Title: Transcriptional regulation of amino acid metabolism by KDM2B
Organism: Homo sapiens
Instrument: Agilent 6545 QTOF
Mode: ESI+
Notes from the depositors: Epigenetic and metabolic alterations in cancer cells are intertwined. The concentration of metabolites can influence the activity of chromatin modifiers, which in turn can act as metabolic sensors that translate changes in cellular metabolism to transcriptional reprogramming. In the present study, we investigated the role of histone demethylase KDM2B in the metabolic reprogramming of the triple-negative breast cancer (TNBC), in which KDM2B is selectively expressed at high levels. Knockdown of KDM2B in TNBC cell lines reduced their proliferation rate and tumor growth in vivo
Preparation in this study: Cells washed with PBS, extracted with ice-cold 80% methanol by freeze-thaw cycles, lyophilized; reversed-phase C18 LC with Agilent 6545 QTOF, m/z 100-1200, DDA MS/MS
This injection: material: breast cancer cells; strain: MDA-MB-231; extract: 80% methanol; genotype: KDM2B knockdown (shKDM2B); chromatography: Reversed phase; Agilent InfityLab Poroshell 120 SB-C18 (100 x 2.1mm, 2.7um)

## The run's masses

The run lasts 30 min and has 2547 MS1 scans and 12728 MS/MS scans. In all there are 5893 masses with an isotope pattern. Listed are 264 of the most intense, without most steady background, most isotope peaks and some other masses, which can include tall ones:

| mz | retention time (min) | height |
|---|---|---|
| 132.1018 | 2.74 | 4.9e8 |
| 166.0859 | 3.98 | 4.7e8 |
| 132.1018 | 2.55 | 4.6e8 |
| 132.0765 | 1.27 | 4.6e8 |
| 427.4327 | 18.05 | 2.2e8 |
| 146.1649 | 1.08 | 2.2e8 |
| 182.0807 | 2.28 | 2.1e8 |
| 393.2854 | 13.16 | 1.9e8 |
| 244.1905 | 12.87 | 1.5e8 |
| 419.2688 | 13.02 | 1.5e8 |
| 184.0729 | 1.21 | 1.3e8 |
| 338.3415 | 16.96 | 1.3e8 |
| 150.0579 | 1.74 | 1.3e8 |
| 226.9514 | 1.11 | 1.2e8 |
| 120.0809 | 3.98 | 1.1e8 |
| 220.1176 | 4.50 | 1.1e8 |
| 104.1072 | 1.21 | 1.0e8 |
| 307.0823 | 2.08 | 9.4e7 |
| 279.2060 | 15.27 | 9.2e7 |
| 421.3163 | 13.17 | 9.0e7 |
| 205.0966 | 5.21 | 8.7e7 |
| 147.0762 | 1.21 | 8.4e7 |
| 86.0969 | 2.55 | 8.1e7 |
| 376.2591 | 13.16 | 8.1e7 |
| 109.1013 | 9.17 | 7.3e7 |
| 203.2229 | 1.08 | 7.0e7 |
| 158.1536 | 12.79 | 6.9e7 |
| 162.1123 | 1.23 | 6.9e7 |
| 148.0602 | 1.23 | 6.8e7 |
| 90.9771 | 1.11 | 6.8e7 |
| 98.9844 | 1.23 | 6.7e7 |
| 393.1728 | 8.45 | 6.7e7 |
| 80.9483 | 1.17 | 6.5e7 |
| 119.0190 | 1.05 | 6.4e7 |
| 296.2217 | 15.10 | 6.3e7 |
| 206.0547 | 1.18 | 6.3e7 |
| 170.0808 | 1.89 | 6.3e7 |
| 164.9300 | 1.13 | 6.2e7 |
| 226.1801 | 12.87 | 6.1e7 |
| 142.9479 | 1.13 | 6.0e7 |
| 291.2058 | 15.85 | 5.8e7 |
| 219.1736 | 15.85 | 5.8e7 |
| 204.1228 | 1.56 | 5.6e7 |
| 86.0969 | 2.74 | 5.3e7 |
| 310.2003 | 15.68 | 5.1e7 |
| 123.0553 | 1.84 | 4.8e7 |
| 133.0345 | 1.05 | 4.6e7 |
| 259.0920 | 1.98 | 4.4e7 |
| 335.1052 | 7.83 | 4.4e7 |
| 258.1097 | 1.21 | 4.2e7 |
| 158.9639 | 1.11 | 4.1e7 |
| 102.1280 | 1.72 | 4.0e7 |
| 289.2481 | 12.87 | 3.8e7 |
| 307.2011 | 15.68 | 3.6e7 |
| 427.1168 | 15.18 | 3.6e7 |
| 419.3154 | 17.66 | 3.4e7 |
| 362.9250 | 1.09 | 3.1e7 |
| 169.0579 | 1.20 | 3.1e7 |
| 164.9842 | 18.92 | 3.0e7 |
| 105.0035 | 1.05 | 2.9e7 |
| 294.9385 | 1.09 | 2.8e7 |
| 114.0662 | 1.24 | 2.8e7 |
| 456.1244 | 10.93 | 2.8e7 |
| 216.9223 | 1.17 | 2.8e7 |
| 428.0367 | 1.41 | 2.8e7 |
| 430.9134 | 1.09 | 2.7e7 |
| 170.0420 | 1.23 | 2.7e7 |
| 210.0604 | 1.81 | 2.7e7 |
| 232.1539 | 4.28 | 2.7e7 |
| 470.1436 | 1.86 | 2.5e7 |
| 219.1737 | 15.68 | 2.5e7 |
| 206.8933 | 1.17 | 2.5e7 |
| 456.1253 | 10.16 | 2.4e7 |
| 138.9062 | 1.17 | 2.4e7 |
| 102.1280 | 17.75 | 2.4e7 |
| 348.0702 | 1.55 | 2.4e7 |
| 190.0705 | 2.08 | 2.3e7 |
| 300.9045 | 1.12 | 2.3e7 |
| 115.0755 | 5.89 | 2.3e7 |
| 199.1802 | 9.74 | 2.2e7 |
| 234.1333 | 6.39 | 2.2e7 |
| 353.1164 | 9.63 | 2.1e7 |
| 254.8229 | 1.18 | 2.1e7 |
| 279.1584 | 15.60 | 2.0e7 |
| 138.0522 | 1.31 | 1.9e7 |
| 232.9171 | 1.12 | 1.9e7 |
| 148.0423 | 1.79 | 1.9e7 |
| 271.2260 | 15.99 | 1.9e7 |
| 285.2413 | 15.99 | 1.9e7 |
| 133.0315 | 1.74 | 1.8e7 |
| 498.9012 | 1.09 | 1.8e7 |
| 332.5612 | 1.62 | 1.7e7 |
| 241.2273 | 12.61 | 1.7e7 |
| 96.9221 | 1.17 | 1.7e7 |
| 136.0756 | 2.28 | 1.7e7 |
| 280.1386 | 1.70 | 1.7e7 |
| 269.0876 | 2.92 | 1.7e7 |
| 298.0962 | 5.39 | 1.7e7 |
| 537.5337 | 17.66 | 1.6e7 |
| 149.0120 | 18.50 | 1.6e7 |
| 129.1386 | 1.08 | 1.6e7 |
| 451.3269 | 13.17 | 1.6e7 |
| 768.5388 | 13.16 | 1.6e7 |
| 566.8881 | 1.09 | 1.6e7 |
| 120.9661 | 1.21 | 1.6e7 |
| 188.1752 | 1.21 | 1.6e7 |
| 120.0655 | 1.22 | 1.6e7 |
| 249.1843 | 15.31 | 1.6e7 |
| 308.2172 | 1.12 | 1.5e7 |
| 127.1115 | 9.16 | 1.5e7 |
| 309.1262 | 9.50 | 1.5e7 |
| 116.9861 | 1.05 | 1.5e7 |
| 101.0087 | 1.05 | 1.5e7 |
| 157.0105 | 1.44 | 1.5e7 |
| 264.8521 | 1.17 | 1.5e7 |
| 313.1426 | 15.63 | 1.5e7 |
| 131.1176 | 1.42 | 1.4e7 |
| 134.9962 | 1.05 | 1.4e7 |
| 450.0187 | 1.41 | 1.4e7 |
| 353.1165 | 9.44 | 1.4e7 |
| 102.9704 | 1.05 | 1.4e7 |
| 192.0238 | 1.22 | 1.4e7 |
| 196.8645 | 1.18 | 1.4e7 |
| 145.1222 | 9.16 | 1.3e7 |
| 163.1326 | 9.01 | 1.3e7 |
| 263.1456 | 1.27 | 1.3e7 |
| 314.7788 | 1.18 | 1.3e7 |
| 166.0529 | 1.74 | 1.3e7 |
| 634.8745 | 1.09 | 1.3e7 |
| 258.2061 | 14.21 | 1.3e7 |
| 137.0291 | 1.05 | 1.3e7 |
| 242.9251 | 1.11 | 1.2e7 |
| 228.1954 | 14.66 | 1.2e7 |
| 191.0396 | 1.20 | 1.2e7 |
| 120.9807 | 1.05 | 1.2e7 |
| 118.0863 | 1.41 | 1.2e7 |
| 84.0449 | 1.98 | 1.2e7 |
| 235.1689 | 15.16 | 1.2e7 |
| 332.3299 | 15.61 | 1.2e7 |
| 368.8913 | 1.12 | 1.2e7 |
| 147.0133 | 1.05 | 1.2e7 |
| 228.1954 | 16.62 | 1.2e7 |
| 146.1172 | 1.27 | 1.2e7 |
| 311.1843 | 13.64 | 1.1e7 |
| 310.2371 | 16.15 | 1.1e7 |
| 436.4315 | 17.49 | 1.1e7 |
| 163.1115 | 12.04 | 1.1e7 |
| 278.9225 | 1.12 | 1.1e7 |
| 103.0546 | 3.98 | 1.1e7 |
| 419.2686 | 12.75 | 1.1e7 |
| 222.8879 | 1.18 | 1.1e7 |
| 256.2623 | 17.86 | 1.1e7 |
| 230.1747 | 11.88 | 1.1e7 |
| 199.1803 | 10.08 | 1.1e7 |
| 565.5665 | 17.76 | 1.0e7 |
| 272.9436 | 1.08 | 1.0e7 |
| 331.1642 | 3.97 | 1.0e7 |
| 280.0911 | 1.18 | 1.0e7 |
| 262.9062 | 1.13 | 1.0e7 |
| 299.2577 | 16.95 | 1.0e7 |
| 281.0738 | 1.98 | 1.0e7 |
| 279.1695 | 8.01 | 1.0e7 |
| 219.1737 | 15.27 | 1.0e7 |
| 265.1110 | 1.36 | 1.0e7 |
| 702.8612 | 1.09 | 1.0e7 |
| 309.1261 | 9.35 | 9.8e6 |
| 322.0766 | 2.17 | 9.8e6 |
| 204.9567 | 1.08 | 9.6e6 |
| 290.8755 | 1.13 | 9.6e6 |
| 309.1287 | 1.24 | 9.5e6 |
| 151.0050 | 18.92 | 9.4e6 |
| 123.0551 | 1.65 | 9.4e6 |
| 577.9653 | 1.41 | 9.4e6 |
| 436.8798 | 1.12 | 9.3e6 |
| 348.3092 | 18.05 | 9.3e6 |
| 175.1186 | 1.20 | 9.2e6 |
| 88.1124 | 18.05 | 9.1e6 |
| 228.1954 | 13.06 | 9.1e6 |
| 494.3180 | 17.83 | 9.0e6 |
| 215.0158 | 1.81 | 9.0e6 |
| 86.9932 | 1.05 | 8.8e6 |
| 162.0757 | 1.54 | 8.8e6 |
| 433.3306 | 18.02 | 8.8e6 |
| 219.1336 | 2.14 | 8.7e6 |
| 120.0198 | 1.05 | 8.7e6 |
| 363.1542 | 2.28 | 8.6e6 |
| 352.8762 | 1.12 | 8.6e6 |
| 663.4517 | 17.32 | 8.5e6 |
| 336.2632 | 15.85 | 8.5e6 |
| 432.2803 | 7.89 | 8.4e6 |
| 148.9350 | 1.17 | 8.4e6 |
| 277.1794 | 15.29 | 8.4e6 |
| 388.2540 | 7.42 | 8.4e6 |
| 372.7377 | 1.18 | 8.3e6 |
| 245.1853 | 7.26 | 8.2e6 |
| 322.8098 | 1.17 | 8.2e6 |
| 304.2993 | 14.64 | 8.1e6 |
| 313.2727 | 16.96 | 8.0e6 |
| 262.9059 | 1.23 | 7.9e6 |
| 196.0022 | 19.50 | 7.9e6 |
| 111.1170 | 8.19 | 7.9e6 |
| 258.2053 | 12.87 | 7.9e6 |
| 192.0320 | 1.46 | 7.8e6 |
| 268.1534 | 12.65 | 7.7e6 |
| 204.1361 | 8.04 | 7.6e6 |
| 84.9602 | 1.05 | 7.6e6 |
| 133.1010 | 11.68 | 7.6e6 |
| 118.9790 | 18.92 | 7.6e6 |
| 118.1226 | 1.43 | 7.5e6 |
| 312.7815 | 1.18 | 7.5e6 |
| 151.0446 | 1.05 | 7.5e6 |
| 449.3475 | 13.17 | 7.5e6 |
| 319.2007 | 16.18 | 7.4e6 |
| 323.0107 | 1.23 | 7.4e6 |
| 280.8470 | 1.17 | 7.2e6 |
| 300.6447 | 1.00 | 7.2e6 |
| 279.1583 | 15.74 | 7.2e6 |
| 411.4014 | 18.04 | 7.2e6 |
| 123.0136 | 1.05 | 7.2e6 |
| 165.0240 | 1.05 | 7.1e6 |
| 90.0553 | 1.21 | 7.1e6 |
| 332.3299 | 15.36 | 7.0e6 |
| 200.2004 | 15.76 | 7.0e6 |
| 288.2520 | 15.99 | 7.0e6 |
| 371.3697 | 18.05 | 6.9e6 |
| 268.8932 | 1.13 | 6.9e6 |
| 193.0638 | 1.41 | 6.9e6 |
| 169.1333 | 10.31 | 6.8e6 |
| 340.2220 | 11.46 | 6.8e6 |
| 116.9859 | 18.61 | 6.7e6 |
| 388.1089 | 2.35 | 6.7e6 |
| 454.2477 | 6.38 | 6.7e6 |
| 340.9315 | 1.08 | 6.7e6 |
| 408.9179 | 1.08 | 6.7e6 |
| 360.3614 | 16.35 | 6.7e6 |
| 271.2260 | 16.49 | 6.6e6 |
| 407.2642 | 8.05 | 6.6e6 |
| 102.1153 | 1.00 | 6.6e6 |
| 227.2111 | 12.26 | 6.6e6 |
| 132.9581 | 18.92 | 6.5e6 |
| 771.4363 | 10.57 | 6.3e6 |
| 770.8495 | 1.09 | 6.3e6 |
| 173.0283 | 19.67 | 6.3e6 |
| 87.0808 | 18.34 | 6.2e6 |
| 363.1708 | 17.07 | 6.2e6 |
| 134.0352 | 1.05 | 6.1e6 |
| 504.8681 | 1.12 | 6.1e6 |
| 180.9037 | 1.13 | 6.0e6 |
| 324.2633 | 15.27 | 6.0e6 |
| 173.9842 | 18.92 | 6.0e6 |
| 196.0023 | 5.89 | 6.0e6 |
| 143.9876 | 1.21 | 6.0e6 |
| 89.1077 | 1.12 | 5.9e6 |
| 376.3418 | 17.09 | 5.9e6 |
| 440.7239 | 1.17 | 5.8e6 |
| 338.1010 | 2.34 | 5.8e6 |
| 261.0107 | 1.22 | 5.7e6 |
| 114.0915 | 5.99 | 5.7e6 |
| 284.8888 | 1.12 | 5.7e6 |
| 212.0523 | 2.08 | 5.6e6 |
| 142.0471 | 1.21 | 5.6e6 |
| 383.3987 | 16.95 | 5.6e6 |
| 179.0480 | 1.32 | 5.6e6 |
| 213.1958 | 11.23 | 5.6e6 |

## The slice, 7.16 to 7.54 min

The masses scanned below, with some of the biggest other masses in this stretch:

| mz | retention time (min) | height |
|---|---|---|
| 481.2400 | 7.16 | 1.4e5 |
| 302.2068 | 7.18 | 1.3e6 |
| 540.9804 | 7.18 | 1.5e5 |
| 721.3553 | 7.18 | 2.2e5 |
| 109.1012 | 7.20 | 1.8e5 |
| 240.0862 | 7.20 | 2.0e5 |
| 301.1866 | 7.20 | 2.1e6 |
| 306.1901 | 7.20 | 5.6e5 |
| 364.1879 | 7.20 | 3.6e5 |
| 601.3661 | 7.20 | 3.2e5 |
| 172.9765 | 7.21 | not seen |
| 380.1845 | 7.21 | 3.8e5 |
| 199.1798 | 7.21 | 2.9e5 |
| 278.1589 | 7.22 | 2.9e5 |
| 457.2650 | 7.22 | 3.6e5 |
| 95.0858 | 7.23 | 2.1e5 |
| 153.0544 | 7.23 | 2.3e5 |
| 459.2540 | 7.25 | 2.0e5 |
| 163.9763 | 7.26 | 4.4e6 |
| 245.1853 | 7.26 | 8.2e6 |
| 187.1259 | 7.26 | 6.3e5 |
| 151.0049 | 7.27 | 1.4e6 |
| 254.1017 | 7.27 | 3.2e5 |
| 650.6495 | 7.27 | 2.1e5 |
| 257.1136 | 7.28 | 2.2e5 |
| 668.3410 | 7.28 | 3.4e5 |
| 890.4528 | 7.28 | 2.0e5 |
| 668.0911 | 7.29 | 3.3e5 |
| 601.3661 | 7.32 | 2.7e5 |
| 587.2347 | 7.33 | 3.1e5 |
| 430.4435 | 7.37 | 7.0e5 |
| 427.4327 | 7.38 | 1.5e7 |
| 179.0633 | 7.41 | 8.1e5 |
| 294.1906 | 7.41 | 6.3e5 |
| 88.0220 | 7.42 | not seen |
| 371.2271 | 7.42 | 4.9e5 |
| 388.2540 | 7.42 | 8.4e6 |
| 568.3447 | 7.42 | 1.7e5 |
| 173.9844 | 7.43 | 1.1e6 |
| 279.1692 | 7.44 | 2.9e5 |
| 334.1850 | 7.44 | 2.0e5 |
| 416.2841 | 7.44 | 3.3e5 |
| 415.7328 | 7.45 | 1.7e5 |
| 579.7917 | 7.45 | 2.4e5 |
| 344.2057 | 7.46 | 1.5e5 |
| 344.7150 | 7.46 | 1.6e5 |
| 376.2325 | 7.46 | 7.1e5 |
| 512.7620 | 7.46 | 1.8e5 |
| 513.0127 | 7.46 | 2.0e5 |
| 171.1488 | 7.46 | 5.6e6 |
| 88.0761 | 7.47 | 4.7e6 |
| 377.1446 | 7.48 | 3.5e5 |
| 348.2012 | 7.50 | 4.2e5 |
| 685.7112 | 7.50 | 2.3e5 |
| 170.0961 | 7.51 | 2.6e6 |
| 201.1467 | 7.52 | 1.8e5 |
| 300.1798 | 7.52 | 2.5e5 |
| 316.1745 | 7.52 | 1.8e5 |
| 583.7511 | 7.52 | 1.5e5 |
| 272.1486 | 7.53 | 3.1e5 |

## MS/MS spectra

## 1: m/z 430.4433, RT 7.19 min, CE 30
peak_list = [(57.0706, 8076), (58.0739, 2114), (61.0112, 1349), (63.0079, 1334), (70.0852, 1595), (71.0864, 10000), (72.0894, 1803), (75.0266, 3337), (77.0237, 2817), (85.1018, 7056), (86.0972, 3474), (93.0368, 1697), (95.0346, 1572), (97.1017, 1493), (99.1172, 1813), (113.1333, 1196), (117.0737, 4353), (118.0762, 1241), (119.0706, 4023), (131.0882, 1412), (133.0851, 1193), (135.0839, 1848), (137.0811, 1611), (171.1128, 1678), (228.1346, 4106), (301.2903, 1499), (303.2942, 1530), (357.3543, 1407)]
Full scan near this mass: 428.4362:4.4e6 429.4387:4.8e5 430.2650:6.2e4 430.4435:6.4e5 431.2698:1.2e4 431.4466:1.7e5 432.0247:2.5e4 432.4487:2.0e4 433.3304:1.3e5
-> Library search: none. No formula scored well. Fragments with one fitting formula: 137.0811 C5H13O4+, 119.0706 C5H11O3+, 113.1333 C8H17+, 99.1172 C7H15+, 97.1017 C7H13+, 86.0972 C5H12N+, 85.1018 C6H13+, 77.0237 C2H5O3+, 57.0706 C4H9+. Often a marker: 86.0972 (leucine or isoleucine immonium); isomers are possible.

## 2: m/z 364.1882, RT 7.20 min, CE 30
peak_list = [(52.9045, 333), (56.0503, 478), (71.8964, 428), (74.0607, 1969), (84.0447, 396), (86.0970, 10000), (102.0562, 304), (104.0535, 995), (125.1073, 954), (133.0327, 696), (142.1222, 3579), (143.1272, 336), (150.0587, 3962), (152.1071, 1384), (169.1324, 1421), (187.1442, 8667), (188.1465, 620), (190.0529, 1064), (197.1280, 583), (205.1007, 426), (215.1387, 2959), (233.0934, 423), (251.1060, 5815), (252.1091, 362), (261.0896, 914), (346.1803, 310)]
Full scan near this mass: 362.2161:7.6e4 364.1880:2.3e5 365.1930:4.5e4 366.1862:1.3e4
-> Tentatively Thr-Ile-Met, CCC(C)C(NC(=O)C(N)C(C)O)C(=O)NC(CCSC)C(=O)O or a related isomer (C15H29N3O5S, [M+H]+). Confidence 0.52.
Peaks: m/z 251.1060 C9H19N2O4S+; m/z 205.1007 C8H17N2O2S+; m/z 187.1442 C9H19N2O2+; m/z 152.1071 C9H14NO+; m/z 150.0587 C5H12NO2S+; m/z 142.1222 C8H16NO+; m/z 133.0327 C5H9O2S+; m/z 125.1073 C7H13N2+; m/z 104.0535 C4H10NS+; m/z 86.0970 C5H12N+; m/z 74.0607 C3H8NO+; m/z 56.0503 C3H6N+

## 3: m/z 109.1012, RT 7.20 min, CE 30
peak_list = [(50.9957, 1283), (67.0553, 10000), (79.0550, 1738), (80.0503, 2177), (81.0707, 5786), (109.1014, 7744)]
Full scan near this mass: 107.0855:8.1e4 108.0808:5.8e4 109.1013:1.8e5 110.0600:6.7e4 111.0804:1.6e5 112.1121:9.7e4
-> Likely formula C8H14O ([M+H-H2O]+, ion C8H13+). A better scan would help confirm this. Confidence 0.76.
Peaks: m/z 109.1014 precursor; m/z 81.0707 C6H9+ loss of C2H4; m/z 79.0550 C6H7+ loss of C2H6; m/z 67.0553 C5H7+ loss of C3H6

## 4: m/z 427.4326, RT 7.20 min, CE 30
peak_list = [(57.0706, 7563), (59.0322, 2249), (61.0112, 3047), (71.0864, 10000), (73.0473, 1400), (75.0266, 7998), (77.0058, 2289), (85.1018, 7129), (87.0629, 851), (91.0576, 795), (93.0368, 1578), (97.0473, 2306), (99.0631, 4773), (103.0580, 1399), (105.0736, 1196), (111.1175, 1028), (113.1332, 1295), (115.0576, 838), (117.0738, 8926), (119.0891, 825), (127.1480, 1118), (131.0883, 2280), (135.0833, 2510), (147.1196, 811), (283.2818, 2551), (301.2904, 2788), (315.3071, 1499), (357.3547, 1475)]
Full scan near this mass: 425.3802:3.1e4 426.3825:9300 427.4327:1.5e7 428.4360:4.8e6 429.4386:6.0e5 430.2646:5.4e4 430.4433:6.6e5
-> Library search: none. No formula scored well. Fragments with one fitting formula: 113.1332 C8H17+, 111.1175 C8H15+, 85.1018 C6H13+, 57.0706 C4H9+.

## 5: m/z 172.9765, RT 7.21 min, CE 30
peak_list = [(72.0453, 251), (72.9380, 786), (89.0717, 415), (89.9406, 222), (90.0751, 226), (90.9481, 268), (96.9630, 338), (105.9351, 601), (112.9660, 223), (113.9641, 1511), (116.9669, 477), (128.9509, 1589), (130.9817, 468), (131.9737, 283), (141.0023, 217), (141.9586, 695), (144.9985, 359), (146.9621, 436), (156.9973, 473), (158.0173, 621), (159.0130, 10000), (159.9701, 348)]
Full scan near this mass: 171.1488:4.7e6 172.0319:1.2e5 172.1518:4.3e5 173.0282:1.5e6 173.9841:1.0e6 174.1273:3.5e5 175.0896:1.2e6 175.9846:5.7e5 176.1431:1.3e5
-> Likely inorganic or metal-containing ion. Confidence 0.80.

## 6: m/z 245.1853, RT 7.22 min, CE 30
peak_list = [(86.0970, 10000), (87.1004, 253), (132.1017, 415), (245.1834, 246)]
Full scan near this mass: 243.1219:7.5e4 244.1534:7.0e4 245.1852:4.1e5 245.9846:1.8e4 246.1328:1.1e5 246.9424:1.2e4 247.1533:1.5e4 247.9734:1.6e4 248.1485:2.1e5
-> Likely formula C12H24N2O3 ([M+H]+, ion C12H25N2O3+). Confidence 1.00.
Peaks: m/z 132.1017 C6H14NO2+; m/z 86.0970 C5H12N+
Ranked candidates for C12H24N2O3 [M+H]+: Isoleucylisoleucine, CCC(C)C(N)C(=O)NC(C(=O)O)C(C)CC 0.06; Leucylleucine, CC(C)CC(N)C(=O)NC(CC(C)C)C(=O)O 0.05; H-Leu-Ile-OH, CCC(C)C(NC(=O)C(N)CC(C)C)C(=O)O 0.05; H-Ile-Leu-OH, CCC(C)C(N)C(=O)NC(CC(C)C)C(=O)O 0.04; something else 0.80

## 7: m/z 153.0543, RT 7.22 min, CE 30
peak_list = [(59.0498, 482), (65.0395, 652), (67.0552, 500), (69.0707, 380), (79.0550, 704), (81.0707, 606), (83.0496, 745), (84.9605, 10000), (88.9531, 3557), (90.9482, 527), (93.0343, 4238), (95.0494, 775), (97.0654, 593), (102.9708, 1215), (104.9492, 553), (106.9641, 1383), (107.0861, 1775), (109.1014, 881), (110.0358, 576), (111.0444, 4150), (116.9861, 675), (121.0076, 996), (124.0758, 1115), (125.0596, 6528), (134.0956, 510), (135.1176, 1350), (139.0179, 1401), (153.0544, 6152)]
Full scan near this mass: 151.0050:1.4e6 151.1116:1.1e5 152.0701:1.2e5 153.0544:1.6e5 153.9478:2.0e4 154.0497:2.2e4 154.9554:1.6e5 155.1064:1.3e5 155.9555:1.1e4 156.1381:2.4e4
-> Ion formula C8H9O3+; adduct and structure open.

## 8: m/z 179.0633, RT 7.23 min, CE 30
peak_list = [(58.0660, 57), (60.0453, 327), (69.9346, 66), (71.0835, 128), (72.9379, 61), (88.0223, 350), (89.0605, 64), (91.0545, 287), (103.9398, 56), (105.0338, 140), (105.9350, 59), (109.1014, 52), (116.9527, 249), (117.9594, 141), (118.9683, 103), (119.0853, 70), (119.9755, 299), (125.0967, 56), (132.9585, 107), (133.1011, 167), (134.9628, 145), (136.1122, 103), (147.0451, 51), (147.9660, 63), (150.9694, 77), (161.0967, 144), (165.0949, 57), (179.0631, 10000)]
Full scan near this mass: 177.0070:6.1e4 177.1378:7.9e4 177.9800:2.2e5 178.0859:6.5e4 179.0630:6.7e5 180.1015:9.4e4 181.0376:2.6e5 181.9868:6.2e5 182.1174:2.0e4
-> Likely inorganic or metal-containing ion. A better scan would help confirm this. Confidence 0.78.

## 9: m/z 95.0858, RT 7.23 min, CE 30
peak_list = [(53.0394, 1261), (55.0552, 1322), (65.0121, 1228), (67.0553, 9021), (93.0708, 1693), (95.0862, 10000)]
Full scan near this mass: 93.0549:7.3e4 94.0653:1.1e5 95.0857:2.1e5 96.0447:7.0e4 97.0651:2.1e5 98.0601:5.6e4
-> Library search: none. No formula scored well. Losses from the precursor: C2H4 to 67.0553, C3H6 to 53.0394.

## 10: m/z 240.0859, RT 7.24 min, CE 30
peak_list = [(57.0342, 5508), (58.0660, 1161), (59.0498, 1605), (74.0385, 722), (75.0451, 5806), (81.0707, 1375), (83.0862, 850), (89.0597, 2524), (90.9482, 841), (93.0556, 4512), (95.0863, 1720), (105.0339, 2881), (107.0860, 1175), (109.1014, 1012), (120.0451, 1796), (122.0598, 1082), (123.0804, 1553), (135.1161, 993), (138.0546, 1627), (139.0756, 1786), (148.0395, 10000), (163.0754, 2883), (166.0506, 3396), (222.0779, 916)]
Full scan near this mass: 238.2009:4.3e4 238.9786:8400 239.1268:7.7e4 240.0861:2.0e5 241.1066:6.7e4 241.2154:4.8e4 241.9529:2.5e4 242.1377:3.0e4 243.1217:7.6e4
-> Likely formula C11H13NO5 ([M+H]+, ion C11H14NO5+). Confidence 0.86.
Peaks: m/z 166.0506 C8H8NO3+ loss of C3H6O2; m/z 163.0754 C10H11O2+ loss of CH3NO3; m/z 148.0395 C8H6NO2+ loss of C3H8O3; m/z 139.0756 C8H11O2+; m/z 138.0546 C7H8NO2+; m/z 123.0804 C8H11O+; m/z 122.0598 C7H8NO+; m/z 120.0451 C7H6NO+; m/z 109.1014 C8H13+; m/z 107.0860 C8H11+; m/z 105.0339 C7H5O+; m/z 95.0863 C7H11+; m/z 93.0556 C3H9O3+; m/z 89.0597 C4H9O2+; m/z 83.0862 C6H11+; m/z 81.0707 C6H9+; m/z 75.0451 C3H7O2+; m/z 59.0498 C3H7O+; m/z 58.0660 C3H8N+; m/z 57.0342 C3H5O+

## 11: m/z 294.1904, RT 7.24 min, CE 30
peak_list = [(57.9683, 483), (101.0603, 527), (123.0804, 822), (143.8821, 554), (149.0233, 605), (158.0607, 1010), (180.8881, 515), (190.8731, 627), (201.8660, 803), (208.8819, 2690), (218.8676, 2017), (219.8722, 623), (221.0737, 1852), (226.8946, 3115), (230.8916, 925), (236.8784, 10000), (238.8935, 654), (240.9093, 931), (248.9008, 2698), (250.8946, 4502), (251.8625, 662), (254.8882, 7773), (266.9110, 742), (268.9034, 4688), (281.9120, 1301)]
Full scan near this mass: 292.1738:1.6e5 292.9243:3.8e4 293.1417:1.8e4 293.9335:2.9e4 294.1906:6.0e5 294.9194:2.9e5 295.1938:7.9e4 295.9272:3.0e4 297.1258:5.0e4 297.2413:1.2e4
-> Likely inorganic or metal-containing ion. Confidence 0.80.

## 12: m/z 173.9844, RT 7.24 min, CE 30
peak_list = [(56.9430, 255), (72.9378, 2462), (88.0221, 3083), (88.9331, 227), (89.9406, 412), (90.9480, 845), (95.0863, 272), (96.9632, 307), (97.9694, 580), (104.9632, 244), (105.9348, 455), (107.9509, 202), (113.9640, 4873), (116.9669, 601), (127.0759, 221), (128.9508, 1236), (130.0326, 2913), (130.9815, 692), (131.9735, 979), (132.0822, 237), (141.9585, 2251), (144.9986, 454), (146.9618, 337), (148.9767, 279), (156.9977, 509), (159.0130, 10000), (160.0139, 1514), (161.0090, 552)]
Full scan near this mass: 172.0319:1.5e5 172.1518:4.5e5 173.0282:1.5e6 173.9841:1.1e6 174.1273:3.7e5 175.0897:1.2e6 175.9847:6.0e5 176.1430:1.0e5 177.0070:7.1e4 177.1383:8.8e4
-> Likely inorganic or metal-containing ion. Confidence 0.80.

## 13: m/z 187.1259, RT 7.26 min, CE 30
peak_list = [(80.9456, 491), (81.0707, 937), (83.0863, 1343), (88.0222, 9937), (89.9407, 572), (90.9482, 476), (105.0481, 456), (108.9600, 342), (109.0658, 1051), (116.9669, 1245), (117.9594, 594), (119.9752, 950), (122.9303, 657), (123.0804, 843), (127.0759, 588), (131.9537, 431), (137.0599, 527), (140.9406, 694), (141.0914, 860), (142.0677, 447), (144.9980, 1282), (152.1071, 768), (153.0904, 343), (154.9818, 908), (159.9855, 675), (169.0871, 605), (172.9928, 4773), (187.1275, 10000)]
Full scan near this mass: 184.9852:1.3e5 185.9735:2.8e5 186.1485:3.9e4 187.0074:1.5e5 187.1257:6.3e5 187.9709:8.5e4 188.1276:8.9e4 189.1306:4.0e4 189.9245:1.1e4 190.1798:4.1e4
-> Likely formula C9H18N2S ([M+H]+, ion C9H19N2S+). Confidence 0.73.
Peaks: m/z 187.1275 precursor; m/z 105.0481 C3H9N2S+ loss of C6H10; m/z 88.0222 C3H6NS+ loss of C6H13N; m/z 83.0863 C6H11+; m/z 81.0707 C6H9+
Ranked candidates for C9H18N2S [M+H]+: 3-cyclohexyl-1,1-dimethylthiourea, CN(C)C(=S)NC1CCCCC1 0.45; something else 0.55

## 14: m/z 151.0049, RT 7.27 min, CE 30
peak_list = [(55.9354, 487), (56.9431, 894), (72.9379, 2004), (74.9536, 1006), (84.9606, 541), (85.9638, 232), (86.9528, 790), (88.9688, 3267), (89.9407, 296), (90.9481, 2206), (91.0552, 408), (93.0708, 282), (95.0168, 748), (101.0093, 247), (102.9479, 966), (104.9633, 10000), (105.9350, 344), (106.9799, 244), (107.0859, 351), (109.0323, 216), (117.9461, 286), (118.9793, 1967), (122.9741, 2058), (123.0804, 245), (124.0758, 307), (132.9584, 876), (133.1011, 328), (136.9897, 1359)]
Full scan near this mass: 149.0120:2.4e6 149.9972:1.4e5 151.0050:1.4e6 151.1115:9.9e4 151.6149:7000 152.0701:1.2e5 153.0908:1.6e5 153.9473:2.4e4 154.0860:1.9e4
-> Likely inorganic or metal-containing ion. Confidence 0.80.

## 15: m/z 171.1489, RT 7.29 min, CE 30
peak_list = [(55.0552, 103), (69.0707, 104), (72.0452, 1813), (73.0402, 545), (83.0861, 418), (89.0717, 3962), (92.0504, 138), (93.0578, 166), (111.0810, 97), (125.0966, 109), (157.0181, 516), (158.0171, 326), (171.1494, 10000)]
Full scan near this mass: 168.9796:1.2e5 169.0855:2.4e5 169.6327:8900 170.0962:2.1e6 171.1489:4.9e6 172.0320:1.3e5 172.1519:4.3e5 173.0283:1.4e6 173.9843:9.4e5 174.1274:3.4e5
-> Tentatively 3-Cyclohexyl-1,1-dimethylurea, CN(C)C(=O)NC1CCCCC1 (C9H18N2O, [M+H]+). Confidence 0.64.
Peaks: m/z 171.1494 precursor; m/z 89.0717 C3H9N2O+ loss of C6H10; m/z 83.0861 C6H11+ loss of C3H8N2O; m/z 73.0402 C2H5N2O+ loss of C7H14; m/z 72.0452 C3H6NO+ loss of C6H13N
Ranked candidates for C9H18N2O [M+H]+: 3-Cyclohexyl-1,1-dimethylurea, CN(C)C(=O)NC1CCCCC1 0.64; something else 0.36

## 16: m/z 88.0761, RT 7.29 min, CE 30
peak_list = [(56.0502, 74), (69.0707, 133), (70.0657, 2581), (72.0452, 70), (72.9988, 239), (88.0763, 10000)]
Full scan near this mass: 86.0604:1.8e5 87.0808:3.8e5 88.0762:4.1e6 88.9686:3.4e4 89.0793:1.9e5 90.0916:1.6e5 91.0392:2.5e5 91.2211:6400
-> Ion formula C4H10NO+; adduct and structure open. Confidence 0.92.
Peaks: m/z 88.0763 precursor; m/z 70.0657 C4H8N+ loss of H2O
Ranked candidates: Diethanolamine, OCCNCCO as [M+H-H2O]+ 0.28; 1,2-dimethylaziridin-2-ol, CN1CC1(C)O as [M+H]+ 0.05; 2-(1-Aziridinyl)ethanol, OCCN1CC1 as [M+H]+ 0.04; something else 0.63

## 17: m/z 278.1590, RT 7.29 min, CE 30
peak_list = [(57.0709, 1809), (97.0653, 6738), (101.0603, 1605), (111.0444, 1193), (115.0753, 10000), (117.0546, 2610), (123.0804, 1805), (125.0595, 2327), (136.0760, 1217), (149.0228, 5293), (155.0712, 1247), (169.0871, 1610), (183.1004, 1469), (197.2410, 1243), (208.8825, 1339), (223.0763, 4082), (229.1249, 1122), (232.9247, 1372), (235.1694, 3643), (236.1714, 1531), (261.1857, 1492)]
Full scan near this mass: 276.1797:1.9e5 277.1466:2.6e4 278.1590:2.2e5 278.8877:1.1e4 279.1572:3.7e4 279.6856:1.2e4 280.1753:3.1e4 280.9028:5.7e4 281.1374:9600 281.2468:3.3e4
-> Likely formula C12H20O6 ([M+NH4]+, ion C12H24NO6+). A better scan would help confirm this. Confidence 0.86.
Peaks: m/z 169.0871 C9H13O3+; m/z 125.0595 C7H9O2+; m/z 123.0804 C8H11O+; m/z 117.0546 C5H9O3+; m/z 115.0753 C6H11O2+; m/z 111.0444 C6H7O2+; m/z 101.0603 C5H9O2+; m/z 97.0653 C6H9O+; m/z 57.0709 C4H9+

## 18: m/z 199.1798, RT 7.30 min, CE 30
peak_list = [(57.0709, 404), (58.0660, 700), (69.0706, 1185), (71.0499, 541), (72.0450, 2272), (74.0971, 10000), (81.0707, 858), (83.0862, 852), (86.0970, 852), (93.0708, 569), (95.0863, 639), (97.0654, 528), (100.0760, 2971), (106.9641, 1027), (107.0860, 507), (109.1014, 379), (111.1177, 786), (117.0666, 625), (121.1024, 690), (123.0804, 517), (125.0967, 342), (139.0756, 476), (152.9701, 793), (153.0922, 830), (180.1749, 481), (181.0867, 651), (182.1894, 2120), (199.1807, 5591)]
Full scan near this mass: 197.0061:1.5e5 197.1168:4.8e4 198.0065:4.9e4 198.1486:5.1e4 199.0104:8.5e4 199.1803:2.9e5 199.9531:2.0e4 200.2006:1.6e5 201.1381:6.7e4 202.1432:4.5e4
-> Likely formula C11H22N2O ([M+H]+, ion C11H23N2O+). Confidence 0.75.
Peaks: m/z 199.1807 precursor; m/z 121.1024 C9H13+; m/z 111.1177 C8H15+ loss of C3H8N2O; m/z 107.0860 C8H11+; m/z 100.0760 C5H10NO+ loss of C6H13N; m/z 97.0654 C6H9O+; m/z 95.0863 C7H11+; m/z 93.0708 C7H9+; m/z 86.0970 C5H12N+; m/z 83.0862 C6H11+; m/z 81.0707 C6H9+; m/z 74.0971 C4H12N+; m/z 72.0450 C3H6NO+; m/z 71.0499 C4H7O+; m/z 69.0706 C5H9+; m/z 58.0660 C3H8N+; m/z 57.0709 C4H9+

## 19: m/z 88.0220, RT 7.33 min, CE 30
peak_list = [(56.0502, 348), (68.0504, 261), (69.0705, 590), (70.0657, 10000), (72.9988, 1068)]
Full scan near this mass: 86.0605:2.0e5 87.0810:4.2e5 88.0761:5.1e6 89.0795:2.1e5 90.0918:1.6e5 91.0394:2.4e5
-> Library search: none. No formula scored well.

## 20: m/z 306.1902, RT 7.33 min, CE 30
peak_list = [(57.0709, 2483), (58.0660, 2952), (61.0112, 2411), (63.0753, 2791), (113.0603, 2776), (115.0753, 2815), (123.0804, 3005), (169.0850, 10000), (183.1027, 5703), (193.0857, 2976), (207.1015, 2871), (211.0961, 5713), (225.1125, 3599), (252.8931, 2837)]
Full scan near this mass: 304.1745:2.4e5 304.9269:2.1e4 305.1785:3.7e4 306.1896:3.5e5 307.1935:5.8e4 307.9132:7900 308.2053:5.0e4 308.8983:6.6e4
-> Ion formula C14H28NO6+; adduct and structure open. This ion alone may not settle the call.

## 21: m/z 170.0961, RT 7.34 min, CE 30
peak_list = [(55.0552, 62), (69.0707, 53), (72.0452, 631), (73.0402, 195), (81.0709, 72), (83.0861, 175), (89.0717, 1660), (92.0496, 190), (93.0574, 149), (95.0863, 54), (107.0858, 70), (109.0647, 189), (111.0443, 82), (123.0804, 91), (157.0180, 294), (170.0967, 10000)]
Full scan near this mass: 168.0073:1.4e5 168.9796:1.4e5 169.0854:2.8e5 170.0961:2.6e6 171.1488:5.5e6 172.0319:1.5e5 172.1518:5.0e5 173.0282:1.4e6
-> Ion formula C12H12N+; adduct and structure open.

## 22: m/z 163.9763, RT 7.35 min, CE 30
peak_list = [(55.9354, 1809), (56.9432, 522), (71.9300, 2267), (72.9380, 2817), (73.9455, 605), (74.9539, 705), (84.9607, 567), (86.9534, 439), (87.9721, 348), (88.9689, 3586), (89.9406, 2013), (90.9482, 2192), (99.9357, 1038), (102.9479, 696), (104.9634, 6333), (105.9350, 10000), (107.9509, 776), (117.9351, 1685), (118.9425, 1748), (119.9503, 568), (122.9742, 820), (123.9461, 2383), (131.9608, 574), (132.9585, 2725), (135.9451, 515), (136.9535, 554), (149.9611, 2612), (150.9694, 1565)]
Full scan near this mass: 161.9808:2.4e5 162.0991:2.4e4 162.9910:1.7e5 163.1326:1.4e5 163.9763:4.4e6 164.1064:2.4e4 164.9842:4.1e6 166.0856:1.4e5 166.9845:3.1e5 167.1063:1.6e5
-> Likely inorganic or metal-containing ion. Confidence 0.80.

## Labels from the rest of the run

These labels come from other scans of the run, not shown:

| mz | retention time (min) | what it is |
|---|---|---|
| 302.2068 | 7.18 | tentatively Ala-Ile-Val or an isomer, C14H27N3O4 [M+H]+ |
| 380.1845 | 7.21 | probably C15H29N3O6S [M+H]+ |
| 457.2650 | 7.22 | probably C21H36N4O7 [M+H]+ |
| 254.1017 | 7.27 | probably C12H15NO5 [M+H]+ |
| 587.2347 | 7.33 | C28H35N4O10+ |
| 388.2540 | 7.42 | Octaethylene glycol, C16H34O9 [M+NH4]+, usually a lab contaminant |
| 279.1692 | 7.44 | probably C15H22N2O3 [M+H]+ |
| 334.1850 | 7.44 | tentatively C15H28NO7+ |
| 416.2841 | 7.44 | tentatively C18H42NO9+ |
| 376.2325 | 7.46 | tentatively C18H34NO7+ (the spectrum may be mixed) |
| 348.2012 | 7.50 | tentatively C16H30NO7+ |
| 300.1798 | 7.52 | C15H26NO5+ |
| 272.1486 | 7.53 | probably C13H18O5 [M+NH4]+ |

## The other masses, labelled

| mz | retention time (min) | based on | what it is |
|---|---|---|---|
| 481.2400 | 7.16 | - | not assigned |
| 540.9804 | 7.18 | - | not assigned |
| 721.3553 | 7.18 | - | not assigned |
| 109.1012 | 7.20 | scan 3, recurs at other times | probably C8H14O [M+H-H2O]+ (perhaps background, or a peak's tail) |
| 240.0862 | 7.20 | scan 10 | probably C11H13NO5 [M+H]+ |
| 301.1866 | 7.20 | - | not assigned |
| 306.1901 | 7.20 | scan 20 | probably C14H28NO6+ |
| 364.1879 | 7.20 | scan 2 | tentatively Thr-Ile-Met or an isomer, C15H29N3O5S [M+H]+ |
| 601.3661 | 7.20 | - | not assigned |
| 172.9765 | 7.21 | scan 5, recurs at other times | probably an inorganic or metal-containing ion (not in the survey scan, so doubtful) (perhaps background, or a peak's tail) |
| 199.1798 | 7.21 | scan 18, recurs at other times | probably C11H22N2O [M+H]+ (perhaps background, or a peak's tail) |
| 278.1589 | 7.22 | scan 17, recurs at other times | probably C12H20O6 [M+NH4]+ (perhaps background, or a peak's tail) |
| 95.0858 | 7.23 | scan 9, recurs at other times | not assigned (perhaps background, or a peak's tail) |
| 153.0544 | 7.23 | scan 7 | probably C8H9O3+ |
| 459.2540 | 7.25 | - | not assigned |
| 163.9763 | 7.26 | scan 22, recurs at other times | probably an inorganic or metal-containing ion (perhaps background, or a peak's tail) |
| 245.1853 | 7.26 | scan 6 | probably C12H24N2O3 [M+H]+ |
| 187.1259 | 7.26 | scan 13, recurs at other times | probably C9H18N2S [M+H]+ (perhaps background, or a peak's tail) |
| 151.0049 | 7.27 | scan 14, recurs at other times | probably an inorganic or metal-containing ion (perhaps background, or a peak's tail) |
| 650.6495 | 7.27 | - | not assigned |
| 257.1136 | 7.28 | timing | probably [M+NH4]+ of the molecule that gives 240.0862 (C11H13NO5) |
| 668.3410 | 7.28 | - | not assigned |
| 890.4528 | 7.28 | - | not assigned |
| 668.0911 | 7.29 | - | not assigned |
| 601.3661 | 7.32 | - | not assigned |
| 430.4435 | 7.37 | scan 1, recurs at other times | not assigned (perhaps background, or a peak's tail) |
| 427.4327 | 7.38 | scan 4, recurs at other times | not assigned (perhaps background, or a peak's tail) |
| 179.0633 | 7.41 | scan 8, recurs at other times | probably an inorganic or metal-containing ion (perhaps background, or a peak's tail) |
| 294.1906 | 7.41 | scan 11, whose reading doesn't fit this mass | not assigned |
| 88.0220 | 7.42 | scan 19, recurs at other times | not assigned (perhaps background, or a peak's tail) |
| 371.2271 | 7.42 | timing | probably [M+H]+ of the molecule that gives 388.2540 (Octaethylene glycol), usually a lab contaminant |
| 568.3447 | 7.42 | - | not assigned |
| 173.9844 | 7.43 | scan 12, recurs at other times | probably an inorganic or metal-containing ion (perhaps background, or a peak's tail) |
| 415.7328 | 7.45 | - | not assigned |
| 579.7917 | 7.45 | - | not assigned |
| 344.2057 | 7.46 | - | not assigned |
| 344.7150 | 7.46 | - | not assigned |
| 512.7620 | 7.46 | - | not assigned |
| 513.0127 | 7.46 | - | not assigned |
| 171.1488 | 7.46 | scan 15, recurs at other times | tentatively 3-Cyclohexyl-1,1-dimethylurea, C9H18N2O [M+H]+ (perhaps background, or a peak's tail) |
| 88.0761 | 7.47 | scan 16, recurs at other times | C4H10NO+ (perhaps background, or a peak's tail) |
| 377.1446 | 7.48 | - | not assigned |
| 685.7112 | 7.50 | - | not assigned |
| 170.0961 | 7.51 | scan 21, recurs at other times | probably C12H12N+ (perhaps background, or a peak's tail) |
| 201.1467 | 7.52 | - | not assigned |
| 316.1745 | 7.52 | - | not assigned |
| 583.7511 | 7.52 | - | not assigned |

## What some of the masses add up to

- At 7.20 min, 2 masses probably come from one molecule, C11H13NO5: 240.0862 [M+H]+ and 257.1136 [M+NH4]+.
- At 7.42 min, 2 masses probably come from one molecule, Octaethylene glycol (C16H34O9), usually a lab contaminant: 388.2540 [M+NH4]+ and 371.2271 [M+H]+.